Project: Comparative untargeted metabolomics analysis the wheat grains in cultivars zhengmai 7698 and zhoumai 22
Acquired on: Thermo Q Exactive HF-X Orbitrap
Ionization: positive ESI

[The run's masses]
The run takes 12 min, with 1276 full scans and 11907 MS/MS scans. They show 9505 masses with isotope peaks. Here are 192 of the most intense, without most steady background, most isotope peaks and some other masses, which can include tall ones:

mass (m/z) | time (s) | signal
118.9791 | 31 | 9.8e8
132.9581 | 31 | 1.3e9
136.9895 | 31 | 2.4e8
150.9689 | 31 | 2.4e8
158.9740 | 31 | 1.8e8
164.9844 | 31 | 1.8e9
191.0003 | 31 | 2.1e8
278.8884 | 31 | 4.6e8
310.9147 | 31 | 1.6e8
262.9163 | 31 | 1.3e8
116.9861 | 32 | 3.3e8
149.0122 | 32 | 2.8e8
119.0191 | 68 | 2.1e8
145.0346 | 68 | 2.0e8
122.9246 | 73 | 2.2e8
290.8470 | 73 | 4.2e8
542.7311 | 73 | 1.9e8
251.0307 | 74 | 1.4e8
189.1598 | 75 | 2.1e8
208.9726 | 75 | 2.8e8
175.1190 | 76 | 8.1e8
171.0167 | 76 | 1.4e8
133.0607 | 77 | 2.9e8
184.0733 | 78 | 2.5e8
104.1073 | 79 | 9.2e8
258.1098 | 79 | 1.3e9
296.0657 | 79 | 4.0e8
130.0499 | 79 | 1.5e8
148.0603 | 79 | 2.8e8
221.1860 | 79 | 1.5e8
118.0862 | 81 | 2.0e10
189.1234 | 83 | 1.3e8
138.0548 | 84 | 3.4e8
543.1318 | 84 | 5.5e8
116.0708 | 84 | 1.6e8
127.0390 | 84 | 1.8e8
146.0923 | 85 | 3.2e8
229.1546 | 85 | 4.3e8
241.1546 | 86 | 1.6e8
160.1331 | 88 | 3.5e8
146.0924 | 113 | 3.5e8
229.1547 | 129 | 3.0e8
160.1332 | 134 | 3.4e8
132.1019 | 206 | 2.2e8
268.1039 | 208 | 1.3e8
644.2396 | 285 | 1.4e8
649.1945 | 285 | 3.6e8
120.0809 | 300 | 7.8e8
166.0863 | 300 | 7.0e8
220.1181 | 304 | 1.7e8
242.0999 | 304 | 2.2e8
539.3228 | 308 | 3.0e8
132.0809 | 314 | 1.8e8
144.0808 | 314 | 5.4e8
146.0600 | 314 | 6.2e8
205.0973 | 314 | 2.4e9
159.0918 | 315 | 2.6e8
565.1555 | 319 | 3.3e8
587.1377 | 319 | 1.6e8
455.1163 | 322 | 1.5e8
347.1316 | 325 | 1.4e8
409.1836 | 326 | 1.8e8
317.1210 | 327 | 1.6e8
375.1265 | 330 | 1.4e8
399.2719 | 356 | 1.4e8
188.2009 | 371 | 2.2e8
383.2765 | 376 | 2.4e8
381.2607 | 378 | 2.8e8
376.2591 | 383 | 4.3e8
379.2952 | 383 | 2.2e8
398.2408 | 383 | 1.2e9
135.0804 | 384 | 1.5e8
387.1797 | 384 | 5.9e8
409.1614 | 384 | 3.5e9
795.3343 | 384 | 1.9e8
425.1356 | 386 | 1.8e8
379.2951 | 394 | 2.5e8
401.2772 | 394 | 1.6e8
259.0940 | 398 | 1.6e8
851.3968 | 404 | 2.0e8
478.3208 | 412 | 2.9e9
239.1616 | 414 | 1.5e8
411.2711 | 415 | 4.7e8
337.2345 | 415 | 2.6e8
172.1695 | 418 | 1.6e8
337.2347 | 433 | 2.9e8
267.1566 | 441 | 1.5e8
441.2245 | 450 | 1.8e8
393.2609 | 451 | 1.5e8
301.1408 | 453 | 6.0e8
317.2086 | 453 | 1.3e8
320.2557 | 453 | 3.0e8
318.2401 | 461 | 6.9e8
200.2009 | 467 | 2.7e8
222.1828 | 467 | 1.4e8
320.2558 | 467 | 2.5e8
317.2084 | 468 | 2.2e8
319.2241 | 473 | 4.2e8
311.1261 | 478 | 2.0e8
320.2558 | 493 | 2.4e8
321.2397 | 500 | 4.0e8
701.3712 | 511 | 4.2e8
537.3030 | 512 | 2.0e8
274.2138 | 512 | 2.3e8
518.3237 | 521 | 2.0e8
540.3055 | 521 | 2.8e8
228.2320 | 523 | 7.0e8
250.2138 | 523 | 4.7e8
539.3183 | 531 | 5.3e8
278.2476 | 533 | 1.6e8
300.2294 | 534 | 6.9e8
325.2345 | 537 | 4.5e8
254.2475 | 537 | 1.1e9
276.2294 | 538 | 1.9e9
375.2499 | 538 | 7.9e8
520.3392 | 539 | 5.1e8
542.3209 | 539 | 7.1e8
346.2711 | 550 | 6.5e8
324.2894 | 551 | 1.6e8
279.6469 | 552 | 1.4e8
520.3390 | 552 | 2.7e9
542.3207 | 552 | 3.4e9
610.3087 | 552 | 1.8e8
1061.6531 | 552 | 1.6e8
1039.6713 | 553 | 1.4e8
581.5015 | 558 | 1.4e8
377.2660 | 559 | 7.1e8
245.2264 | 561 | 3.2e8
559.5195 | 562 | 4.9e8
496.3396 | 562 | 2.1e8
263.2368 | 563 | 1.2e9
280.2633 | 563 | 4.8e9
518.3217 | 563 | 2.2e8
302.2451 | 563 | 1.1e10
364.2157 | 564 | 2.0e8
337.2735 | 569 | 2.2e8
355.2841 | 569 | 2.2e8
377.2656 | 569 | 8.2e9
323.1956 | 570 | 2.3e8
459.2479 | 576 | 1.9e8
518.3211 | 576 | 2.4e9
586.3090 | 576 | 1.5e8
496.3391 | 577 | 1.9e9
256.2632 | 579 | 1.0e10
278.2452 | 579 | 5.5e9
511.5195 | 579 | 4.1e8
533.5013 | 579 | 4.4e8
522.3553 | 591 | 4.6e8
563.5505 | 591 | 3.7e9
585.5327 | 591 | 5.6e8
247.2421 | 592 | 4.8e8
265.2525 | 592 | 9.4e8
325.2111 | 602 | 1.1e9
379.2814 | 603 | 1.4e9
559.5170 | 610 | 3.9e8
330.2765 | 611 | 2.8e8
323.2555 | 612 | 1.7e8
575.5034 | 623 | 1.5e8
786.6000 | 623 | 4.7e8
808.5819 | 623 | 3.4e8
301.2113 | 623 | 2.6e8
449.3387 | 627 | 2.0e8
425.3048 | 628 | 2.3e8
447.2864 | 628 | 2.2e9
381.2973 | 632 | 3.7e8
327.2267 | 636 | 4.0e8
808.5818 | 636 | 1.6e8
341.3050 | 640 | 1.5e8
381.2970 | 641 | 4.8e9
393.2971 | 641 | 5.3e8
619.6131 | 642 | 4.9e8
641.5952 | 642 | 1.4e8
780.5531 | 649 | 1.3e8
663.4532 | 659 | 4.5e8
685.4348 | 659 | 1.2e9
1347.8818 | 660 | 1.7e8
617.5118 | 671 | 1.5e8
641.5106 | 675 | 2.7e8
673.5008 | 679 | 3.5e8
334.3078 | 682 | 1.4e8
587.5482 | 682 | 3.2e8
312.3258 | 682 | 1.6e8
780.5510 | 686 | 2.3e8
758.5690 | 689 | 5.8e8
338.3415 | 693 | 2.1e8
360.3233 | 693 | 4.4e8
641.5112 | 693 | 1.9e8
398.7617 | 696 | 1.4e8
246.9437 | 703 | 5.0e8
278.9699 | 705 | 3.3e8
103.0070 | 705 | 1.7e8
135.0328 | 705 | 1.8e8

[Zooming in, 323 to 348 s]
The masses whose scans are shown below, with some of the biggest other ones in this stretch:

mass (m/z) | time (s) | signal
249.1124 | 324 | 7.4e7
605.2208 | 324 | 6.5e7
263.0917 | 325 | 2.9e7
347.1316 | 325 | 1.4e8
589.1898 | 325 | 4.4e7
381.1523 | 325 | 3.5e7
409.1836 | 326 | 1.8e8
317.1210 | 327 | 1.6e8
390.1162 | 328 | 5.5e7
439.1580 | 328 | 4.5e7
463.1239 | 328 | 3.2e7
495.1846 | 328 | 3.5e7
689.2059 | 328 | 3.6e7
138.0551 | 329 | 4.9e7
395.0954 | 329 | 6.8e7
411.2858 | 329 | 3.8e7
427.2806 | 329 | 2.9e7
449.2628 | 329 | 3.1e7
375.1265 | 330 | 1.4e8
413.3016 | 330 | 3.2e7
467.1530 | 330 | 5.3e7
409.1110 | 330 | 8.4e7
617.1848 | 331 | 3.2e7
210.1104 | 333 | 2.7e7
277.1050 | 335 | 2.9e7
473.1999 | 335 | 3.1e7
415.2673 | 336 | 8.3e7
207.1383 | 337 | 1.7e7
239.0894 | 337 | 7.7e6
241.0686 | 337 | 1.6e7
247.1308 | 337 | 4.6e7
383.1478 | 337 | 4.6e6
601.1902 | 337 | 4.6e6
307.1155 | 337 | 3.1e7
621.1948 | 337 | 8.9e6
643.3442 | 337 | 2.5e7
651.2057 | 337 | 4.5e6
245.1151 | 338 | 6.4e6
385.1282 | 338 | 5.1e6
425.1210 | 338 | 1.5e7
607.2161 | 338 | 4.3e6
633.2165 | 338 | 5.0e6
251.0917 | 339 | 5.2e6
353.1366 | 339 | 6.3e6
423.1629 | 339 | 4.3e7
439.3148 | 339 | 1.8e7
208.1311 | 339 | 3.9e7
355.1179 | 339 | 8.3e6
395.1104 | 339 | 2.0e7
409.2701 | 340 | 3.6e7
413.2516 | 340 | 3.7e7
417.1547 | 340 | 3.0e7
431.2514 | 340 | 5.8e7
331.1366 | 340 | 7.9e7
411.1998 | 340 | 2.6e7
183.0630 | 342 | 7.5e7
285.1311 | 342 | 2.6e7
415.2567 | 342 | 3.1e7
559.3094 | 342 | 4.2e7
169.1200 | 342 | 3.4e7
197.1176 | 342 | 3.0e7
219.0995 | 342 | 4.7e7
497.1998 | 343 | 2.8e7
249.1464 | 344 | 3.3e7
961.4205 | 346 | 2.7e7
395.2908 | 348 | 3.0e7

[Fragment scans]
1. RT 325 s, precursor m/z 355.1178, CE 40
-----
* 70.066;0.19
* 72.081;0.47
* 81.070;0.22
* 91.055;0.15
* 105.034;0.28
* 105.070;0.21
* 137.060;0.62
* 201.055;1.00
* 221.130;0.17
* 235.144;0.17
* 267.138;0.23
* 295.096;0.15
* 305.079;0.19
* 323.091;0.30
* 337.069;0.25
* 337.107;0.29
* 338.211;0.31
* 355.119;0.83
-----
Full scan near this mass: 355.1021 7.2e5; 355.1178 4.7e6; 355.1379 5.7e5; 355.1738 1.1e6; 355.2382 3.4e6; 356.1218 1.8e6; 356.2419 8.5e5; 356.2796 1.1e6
Low-mass fragments fit 105.070 C8H9+, 91.055 C7H7+, 81.070 C6H9+, 72.081 C4H10N+, 70.066 C4H8N+. Often a marker: 70.066 (proline immonium); isomers are possible. The spectrum may be mixed.

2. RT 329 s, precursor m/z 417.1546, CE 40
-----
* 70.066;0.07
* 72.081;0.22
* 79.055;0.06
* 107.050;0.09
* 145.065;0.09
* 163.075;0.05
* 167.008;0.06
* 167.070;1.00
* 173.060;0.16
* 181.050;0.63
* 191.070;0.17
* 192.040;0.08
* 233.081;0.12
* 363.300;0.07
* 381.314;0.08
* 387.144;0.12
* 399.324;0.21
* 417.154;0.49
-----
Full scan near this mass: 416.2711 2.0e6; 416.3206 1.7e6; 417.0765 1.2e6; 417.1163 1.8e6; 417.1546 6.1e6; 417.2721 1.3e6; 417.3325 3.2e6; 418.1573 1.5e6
Ion formula C22H25O8+; adduct and structure open.
Fragment ions:
417.154 C22H25O8+ (precursor)
387.144 C21H23O7+ loss of CH2O
233.081 C13H13O4+
191.070 C11H11O3+
181.050 C9H9O4+
173.060 C11H9O2+
167.070 C9H11O3+
163.075 C10H11O2+
145.065 C10H9O+
107.050 C7H7O+
79.055 C6H7+

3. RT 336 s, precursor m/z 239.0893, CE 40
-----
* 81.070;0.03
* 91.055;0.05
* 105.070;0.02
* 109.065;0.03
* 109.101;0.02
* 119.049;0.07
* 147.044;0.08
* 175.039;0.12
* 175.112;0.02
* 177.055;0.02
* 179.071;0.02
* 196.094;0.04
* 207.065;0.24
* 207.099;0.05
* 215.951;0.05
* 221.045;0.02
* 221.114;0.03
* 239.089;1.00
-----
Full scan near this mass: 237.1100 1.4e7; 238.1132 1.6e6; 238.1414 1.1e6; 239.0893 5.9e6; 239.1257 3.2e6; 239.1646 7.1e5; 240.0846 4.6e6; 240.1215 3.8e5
Tentative composition C10H16NaO5+. This spectrum alone may not be enough to confirm it.

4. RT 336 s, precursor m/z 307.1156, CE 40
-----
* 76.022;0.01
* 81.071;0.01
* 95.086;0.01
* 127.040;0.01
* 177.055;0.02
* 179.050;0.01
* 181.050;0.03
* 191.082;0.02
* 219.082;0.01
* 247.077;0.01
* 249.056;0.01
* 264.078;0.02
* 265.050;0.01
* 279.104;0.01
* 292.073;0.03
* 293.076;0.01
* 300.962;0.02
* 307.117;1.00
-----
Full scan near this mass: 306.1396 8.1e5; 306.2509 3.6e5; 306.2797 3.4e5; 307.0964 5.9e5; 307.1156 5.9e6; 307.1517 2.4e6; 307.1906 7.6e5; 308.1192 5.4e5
Low-mass fragments fit 127.040 C6H7O3+, 95.086 C7H11+, 81.071 C6H9+.

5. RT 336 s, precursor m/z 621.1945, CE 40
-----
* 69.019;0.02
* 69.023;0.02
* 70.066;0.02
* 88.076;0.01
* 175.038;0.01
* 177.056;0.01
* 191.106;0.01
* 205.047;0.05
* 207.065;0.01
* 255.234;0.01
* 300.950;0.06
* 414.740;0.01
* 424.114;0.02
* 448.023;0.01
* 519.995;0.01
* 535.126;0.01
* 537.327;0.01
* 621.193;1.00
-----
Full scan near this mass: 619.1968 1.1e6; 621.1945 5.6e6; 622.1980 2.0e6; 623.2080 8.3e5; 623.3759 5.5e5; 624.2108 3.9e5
Low-mass fragments fit 88.076 C4H10NO+, 70.066 C4H8N+. Often a marker: 70.066 (proline immonium); isomers are possible.

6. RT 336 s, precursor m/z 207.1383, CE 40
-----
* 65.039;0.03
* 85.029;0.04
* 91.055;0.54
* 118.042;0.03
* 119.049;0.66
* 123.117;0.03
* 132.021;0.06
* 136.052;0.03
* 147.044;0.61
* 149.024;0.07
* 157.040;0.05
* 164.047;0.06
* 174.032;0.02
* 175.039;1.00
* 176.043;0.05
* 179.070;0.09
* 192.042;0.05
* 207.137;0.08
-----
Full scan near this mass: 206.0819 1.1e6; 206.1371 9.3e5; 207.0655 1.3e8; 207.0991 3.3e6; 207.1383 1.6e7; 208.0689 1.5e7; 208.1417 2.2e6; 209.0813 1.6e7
Tentative composition C13H19O2+. The spectrum may be mixed.

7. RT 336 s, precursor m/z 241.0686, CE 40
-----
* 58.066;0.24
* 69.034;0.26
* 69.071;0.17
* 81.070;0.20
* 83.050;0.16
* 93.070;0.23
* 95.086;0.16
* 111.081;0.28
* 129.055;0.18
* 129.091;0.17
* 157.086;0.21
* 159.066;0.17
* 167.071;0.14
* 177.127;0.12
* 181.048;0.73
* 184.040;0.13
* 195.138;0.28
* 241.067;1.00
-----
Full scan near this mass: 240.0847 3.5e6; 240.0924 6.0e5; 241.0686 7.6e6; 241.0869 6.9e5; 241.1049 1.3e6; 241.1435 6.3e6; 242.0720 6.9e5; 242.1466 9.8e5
Likely formula C9H14O6 ([M+Na]+, ion C9H14NaO6+). The spectrum may be mixed.
Fragment ions:
241.067 C9H14NaO6+ (precursor)
181.048 C7H10NaO4+ loss of C2H4O2
167.071 C9H11O3+
159.066 C7H11O4+ loss of C2H3NaO2
157.086 C8H13O3+ loss of CHNaO3
129.091 C7H13O2+
129.055 C6H9O3+
111.081 C7H11O+
95.086 C7H11+
93.070 C7H9+
83.050 C5H7O+
81.070 C6H9+
69.071 C5H9+
69.034 C4H5O+

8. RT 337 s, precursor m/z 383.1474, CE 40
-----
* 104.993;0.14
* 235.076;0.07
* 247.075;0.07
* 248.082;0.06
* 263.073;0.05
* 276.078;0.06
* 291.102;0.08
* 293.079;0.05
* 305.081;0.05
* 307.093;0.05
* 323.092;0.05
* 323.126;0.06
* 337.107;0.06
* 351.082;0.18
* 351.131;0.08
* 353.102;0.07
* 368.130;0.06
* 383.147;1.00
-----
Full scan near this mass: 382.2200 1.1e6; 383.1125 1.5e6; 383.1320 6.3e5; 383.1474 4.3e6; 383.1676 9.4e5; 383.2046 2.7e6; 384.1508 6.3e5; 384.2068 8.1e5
Mass differences fit C2H6O to 337.107, C2H4O2 to 323.126. The spectrum may be mixed.

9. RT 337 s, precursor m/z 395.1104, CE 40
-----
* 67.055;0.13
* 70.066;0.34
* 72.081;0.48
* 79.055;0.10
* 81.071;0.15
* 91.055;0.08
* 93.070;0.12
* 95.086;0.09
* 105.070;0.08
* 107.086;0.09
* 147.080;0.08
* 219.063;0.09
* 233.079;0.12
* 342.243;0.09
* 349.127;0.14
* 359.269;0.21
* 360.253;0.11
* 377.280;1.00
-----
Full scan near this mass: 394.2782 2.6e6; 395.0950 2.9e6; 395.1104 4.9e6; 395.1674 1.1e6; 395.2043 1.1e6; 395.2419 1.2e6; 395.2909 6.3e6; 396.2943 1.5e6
Low-mass fragments fit 107.086 C8H11+, 105.070 C8H9+, 95.086 C7H11+, 93.070 C7H9+, 91.055 C7H7+, 81.071 C6H9+, 79.055 C6H7+, 72.081 C4H10N+, 70.066 C4H8N+, 67.055 C5H7+. Often a marker: 70.066 (proline immonium); isomers are possible. The spectrum may be mixed.

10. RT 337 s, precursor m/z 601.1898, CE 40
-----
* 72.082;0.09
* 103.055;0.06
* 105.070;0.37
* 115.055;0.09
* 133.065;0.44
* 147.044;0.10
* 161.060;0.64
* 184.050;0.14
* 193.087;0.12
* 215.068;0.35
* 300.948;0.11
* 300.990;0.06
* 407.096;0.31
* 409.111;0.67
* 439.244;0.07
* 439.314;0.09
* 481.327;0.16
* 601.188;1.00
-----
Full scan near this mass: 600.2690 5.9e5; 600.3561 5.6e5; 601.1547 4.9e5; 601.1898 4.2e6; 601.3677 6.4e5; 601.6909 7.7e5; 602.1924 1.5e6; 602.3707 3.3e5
Low-mass fragments fit 115.055 C9H7+, 105.070 C8H9+, 103.055 C8H7+, 72.082 C4H10N+.

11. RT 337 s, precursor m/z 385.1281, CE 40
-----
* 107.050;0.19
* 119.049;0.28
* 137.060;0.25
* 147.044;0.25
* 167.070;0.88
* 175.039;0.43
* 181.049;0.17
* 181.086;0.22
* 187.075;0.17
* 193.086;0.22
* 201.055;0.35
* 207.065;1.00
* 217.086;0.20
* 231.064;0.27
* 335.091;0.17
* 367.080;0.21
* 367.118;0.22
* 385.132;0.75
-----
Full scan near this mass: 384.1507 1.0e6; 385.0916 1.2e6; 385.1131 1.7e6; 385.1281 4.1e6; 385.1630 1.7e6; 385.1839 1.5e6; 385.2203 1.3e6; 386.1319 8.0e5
Low-mass fragments fit 107.050 C7H7O+. The spectrum may be mixed.

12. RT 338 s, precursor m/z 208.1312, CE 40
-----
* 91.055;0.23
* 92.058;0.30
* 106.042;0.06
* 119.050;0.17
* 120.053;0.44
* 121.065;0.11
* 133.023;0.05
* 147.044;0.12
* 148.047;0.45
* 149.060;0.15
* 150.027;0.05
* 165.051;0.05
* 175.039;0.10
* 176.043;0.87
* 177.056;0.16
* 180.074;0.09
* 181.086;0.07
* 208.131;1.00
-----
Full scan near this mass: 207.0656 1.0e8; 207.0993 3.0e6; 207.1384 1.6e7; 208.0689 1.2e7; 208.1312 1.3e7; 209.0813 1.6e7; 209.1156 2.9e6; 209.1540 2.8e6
Unassigned. The spectrum may be mixed.

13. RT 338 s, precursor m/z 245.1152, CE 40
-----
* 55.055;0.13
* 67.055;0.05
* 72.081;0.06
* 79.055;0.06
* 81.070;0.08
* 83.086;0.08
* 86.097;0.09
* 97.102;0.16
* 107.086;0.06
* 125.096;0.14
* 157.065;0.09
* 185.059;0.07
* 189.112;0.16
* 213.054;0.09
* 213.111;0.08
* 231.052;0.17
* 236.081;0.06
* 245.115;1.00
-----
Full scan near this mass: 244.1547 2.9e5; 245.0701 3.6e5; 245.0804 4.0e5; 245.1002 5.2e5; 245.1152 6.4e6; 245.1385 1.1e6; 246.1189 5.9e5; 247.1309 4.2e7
Low-mass fragments fit 125.096 C8H13O+, 107.086 C8H11+, 97.102 C7H13+, 86.097 C5H12N+, 83.086 C6H11+, 81.070 C6H9+, 79.055 C6H7+, 72.081 C4H10N+, 67.055 C5H7+, 55.055 C4H7+. Often a marker: 86.097 (leucine or isoleucine immonium); isomers are possible.

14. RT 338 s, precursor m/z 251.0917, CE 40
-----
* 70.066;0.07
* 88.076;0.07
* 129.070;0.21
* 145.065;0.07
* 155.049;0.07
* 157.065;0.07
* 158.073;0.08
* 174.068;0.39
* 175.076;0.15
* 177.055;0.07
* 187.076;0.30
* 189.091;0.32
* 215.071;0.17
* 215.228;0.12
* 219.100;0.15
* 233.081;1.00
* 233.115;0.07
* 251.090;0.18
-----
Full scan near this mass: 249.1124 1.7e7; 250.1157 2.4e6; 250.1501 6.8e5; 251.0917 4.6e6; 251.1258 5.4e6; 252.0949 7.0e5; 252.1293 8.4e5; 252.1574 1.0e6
Likely formula C13H14O5 ([M+H]+, ion C13H15O5+).
Fragment ions:
251.090 C13H15O5+ (precursor)
233.081 C13H13O4+ loss of H2O
215.071 C13H11O3+ loss of 2 H2O
189.091 C12H13O2+ loss of CH2O3
187.076 C12H11O2+ loss of CH2O2 + H2O
177.055 C10H9O3+ loss of C3H6O2
175.076 C11H11O2+ loss of C2H4O3
174.068 C11H10O2+•
157.065 C11H9O+ loss of C2H6O4
155.049 C11H7O+
145.065 C10H9O+
129.070 C10H9+
Candidates for C13H14O5 [M+H]+, with the chance of each:
Citrinin, CC1=C2C(=COC(C)C2C)C(=O)C(C(=O)O)=C1O (0.06)
Clearanol H, C=C1OC(=O)c2c(O)cc(OC)c(CO)c2C1C (0.04)
something else (0.90)

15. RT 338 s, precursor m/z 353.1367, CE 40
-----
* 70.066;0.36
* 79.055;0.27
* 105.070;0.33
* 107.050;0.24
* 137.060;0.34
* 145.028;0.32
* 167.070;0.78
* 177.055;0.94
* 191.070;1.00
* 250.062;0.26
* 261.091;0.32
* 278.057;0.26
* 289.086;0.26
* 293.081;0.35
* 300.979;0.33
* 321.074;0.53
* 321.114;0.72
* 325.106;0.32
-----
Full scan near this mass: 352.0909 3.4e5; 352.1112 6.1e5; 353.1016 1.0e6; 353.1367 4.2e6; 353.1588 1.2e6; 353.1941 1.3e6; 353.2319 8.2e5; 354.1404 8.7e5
Mass differences fit C2H4 to 325.106. Low-mass fragments fit 107.050 C7H7O+, 105.070 C8H9+, 79.055 C6H7+, 70.066 C4H8N+. Often a marker: 70.066 (proline immonium); isomers are possible. The spectrum may be mixed.

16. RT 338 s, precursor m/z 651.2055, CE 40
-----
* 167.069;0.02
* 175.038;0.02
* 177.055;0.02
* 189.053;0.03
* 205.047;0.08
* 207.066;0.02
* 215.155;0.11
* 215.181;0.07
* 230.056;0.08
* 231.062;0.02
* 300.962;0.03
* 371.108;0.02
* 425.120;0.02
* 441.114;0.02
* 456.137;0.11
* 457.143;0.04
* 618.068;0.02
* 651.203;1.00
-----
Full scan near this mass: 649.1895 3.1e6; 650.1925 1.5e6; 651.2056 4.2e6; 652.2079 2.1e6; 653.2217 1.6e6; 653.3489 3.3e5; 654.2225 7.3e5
Tentative composition C32H36NaO13+. A better scan would help confirm this.

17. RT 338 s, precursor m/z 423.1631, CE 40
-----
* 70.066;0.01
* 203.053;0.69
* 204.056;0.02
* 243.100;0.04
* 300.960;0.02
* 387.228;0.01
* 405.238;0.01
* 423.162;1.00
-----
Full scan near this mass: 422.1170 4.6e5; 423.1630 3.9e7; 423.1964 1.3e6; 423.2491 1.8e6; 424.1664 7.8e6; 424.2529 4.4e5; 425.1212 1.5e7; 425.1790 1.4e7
Likely formula C19H28O9 ([M+Na]+, ion C19H28NaO9+).
Fragment ions:
423.162 C19H28NaO9+ (precursor)
243.100 C13H16NaO3+
203.053 C6H12NaO6+

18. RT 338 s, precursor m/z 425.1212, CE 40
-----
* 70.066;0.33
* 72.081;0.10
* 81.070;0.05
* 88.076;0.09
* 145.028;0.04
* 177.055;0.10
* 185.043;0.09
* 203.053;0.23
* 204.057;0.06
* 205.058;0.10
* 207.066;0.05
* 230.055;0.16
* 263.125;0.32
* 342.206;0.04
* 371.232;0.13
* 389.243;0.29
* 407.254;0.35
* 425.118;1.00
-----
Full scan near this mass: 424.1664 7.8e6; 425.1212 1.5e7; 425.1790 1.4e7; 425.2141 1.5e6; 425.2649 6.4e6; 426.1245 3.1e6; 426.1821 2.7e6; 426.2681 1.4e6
Low-mass fragments fit 88.076 C4H10NO+, 81.070 C6H9+, 72.081 C4H10N+, 70.066 C4H8N+. Often a marker: 70.066 (proline immonium); isomers are possible. The spectrum may be mixed.

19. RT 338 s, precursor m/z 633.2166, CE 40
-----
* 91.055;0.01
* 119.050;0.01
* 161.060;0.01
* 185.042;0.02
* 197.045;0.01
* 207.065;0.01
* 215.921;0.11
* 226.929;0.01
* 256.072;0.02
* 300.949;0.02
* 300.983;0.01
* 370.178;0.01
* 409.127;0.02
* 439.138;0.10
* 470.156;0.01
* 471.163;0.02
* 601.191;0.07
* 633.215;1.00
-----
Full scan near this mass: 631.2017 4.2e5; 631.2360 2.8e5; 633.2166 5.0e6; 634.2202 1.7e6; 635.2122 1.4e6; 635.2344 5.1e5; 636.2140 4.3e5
Tentative composition C29H38NaO14+.
Fragment ions:
633.215 C29H38NaO14+ (precursor)
601.191 C28H34NaO13+ loss of CH4O
471.163 C23H28NaO9+
439.138 C22H24NaO8+
409.127 C21H22NaO7+
256.072 C13H13NaO4+•
207.065 C11H11O4+
197.045 C9H9O5+
185.042 C6H10NaO5+
161.060 C10H9O2+
119.050 C8H7O+
91.055 C7H7+

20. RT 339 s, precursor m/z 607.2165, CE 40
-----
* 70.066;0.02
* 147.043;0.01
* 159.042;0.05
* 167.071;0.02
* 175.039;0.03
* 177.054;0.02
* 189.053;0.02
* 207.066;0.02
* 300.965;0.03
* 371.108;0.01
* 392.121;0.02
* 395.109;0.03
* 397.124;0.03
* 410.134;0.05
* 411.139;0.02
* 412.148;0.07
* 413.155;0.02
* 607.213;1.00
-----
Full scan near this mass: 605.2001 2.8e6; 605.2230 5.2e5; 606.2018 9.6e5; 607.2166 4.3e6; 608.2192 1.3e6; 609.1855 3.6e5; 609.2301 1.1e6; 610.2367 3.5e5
Low-mass fragments fit 70.066 C4H8N+. Often a marker: 70.066 (proline immonium); isomers are possible.

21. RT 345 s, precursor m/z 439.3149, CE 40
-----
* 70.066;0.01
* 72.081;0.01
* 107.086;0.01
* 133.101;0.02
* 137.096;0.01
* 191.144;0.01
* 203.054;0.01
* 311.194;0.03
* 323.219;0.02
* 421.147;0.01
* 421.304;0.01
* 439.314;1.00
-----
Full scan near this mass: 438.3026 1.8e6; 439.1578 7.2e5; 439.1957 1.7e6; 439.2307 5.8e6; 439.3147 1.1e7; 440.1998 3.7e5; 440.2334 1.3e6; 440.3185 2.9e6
Candidate ion formulas, none certain: C22H44N2NaO5+ 0.14. Low-mass fragments fit 133.101 C10H13+, 107.086 C8H11+, 72.081 C4H10N+, 70.066 C4H8N+. Often a marker: 70.066 (proline immonium); isomers are possible.

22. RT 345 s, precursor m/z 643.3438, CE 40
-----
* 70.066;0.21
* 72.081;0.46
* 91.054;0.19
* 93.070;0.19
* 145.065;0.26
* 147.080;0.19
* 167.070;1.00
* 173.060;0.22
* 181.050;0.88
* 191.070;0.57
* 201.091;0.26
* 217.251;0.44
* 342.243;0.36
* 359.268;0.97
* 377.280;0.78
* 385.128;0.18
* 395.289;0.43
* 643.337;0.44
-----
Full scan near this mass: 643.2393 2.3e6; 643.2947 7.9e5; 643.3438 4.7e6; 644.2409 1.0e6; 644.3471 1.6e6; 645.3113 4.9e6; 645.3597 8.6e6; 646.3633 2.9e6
Candidate ion formulas, none certain: C31H51N2O12+ 0.15. Low-mass fragments fit 93.070 C7H9+, 91.054 C7H7+, 72.081 C4H10N+, 70.066 C4H8N+. Often a marker: 91.054 (benzyl or tropylium), 70.066 (proline immonium); isomers are possible.

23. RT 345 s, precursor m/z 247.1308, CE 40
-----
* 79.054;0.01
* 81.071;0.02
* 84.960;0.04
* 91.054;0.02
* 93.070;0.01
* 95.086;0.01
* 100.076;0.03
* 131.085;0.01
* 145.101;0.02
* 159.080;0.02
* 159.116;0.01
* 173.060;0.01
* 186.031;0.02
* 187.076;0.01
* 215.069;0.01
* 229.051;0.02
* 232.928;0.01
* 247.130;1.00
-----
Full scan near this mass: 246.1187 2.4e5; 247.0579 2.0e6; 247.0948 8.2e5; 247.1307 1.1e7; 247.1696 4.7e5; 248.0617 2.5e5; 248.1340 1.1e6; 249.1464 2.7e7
Tentative composition C13H20NaO3+.
Fragment ions:
247.130 C13H20NaO3+ (precursor)
159.080 C11H11O+
145.101 C11H13+
131.085 C10H11+
95.086 C7H11+
93.070 C7H9+
91.054 C7H7+
81.071 C6H9+
79.054 C6H7+

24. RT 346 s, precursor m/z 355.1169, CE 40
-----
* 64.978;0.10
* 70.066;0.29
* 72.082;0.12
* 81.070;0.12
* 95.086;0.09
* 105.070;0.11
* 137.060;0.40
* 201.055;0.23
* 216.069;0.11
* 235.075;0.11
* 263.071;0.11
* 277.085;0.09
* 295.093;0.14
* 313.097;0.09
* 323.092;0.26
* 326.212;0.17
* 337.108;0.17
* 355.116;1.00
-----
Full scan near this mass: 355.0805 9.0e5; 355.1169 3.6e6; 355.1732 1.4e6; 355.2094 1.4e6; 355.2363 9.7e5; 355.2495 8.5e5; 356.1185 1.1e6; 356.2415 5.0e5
Candidate ion formulas, none certain: C12H23N2O8S+ 0.66. Top candidate: [M+H]+ of C12H22N2O8S. If C12H23N2O8S+: fragments: 337.108 C12H21N2O7S+, 323.092 C11H19N2O7S+, 313.097 C11H21O8S+, 277.085 C10H17N2O5S+, 263.071 C9H15N2O5S+, 235.075 C8H15N2O4S+, 216.069 C9H14NO3S+, 201.055 C4H13N2O5S+, 137.060 C8H9O2+, 105.070 C8H9+, 95.086 C7H11+, 81.070 C6H9+, 72.082 C4H10N+, 70.066 C4H8N+. Mass differences fit H2O to 337.108, CH4O to 323.092. The spectrum may be mixed.

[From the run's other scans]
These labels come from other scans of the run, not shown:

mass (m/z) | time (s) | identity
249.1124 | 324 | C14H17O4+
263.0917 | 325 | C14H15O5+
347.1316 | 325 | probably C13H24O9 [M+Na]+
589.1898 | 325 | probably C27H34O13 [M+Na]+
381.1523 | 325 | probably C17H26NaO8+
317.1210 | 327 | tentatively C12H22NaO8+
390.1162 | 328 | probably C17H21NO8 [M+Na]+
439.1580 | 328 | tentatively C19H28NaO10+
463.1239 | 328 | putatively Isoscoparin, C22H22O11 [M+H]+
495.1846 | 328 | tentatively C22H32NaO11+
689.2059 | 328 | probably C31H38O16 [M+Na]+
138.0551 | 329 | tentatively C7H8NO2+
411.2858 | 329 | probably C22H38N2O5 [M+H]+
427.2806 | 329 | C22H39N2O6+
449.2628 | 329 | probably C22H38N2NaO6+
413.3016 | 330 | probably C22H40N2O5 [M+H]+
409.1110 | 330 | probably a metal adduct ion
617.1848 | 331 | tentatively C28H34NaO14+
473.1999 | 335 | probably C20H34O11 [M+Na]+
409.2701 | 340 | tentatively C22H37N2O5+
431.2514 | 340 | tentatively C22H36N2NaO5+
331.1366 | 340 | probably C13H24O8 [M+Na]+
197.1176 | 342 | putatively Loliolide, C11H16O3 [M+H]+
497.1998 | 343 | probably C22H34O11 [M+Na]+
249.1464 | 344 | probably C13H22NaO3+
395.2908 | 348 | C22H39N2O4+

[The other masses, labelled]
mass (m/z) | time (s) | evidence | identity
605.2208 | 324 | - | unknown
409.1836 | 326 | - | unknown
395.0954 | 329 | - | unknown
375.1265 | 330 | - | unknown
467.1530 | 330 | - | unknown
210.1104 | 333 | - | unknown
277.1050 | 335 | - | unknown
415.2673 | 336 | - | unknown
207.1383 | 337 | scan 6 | tentatively C13H19O2+ (the spectrum may be mixed)
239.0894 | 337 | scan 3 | tentatively C10H16NaO5+
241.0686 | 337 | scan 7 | probably C9H14O6 [M+Na]+ (the spectrum may be mixed)
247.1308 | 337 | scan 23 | tentatively C13H20NaO3+
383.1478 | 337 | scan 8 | unknown
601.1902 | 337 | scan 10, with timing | probably an in-source fragment of the molecule that gives 633.2165 (tentatively C29H38NaO14+)
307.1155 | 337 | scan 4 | unknown
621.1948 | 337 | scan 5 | unknown
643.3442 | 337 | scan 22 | unknown
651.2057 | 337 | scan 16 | tentatively C32H36NaO13+
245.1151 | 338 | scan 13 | unknown
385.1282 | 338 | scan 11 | unknown
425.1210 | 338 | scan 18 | unknown
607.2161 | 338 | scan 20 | unknown
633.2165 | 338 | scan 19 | tentatively C29H38NaO14+
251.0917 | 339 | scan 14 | probably C13H14O5 [M+H]+
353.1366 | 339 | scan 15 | unknown
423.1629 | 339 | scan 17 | probably C19H28O9 [M+Na]+
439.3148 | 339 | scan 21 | unknown
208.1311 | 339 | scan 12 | unknown
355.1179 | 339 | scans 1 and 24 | unknown
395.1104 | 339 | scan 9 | unknown
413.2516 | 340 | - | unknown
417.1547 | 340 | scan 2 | C22H25O8+
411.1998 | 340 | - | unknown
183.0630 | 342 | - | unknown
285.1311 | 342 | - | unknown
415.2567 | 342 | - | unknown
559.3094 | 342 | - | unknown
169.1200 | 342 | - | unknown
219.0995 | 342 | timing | probably [M+Na]+ of the molecule that gives 197.1176 (putatively Loliolide)
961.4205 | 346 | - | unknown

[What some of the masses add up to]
- At 342 s, 2 masses probably come from one molecule, putatively Loliolide (C11H16O3): 197.1176 [M+H]+ and 219.0995 [M+Na]+.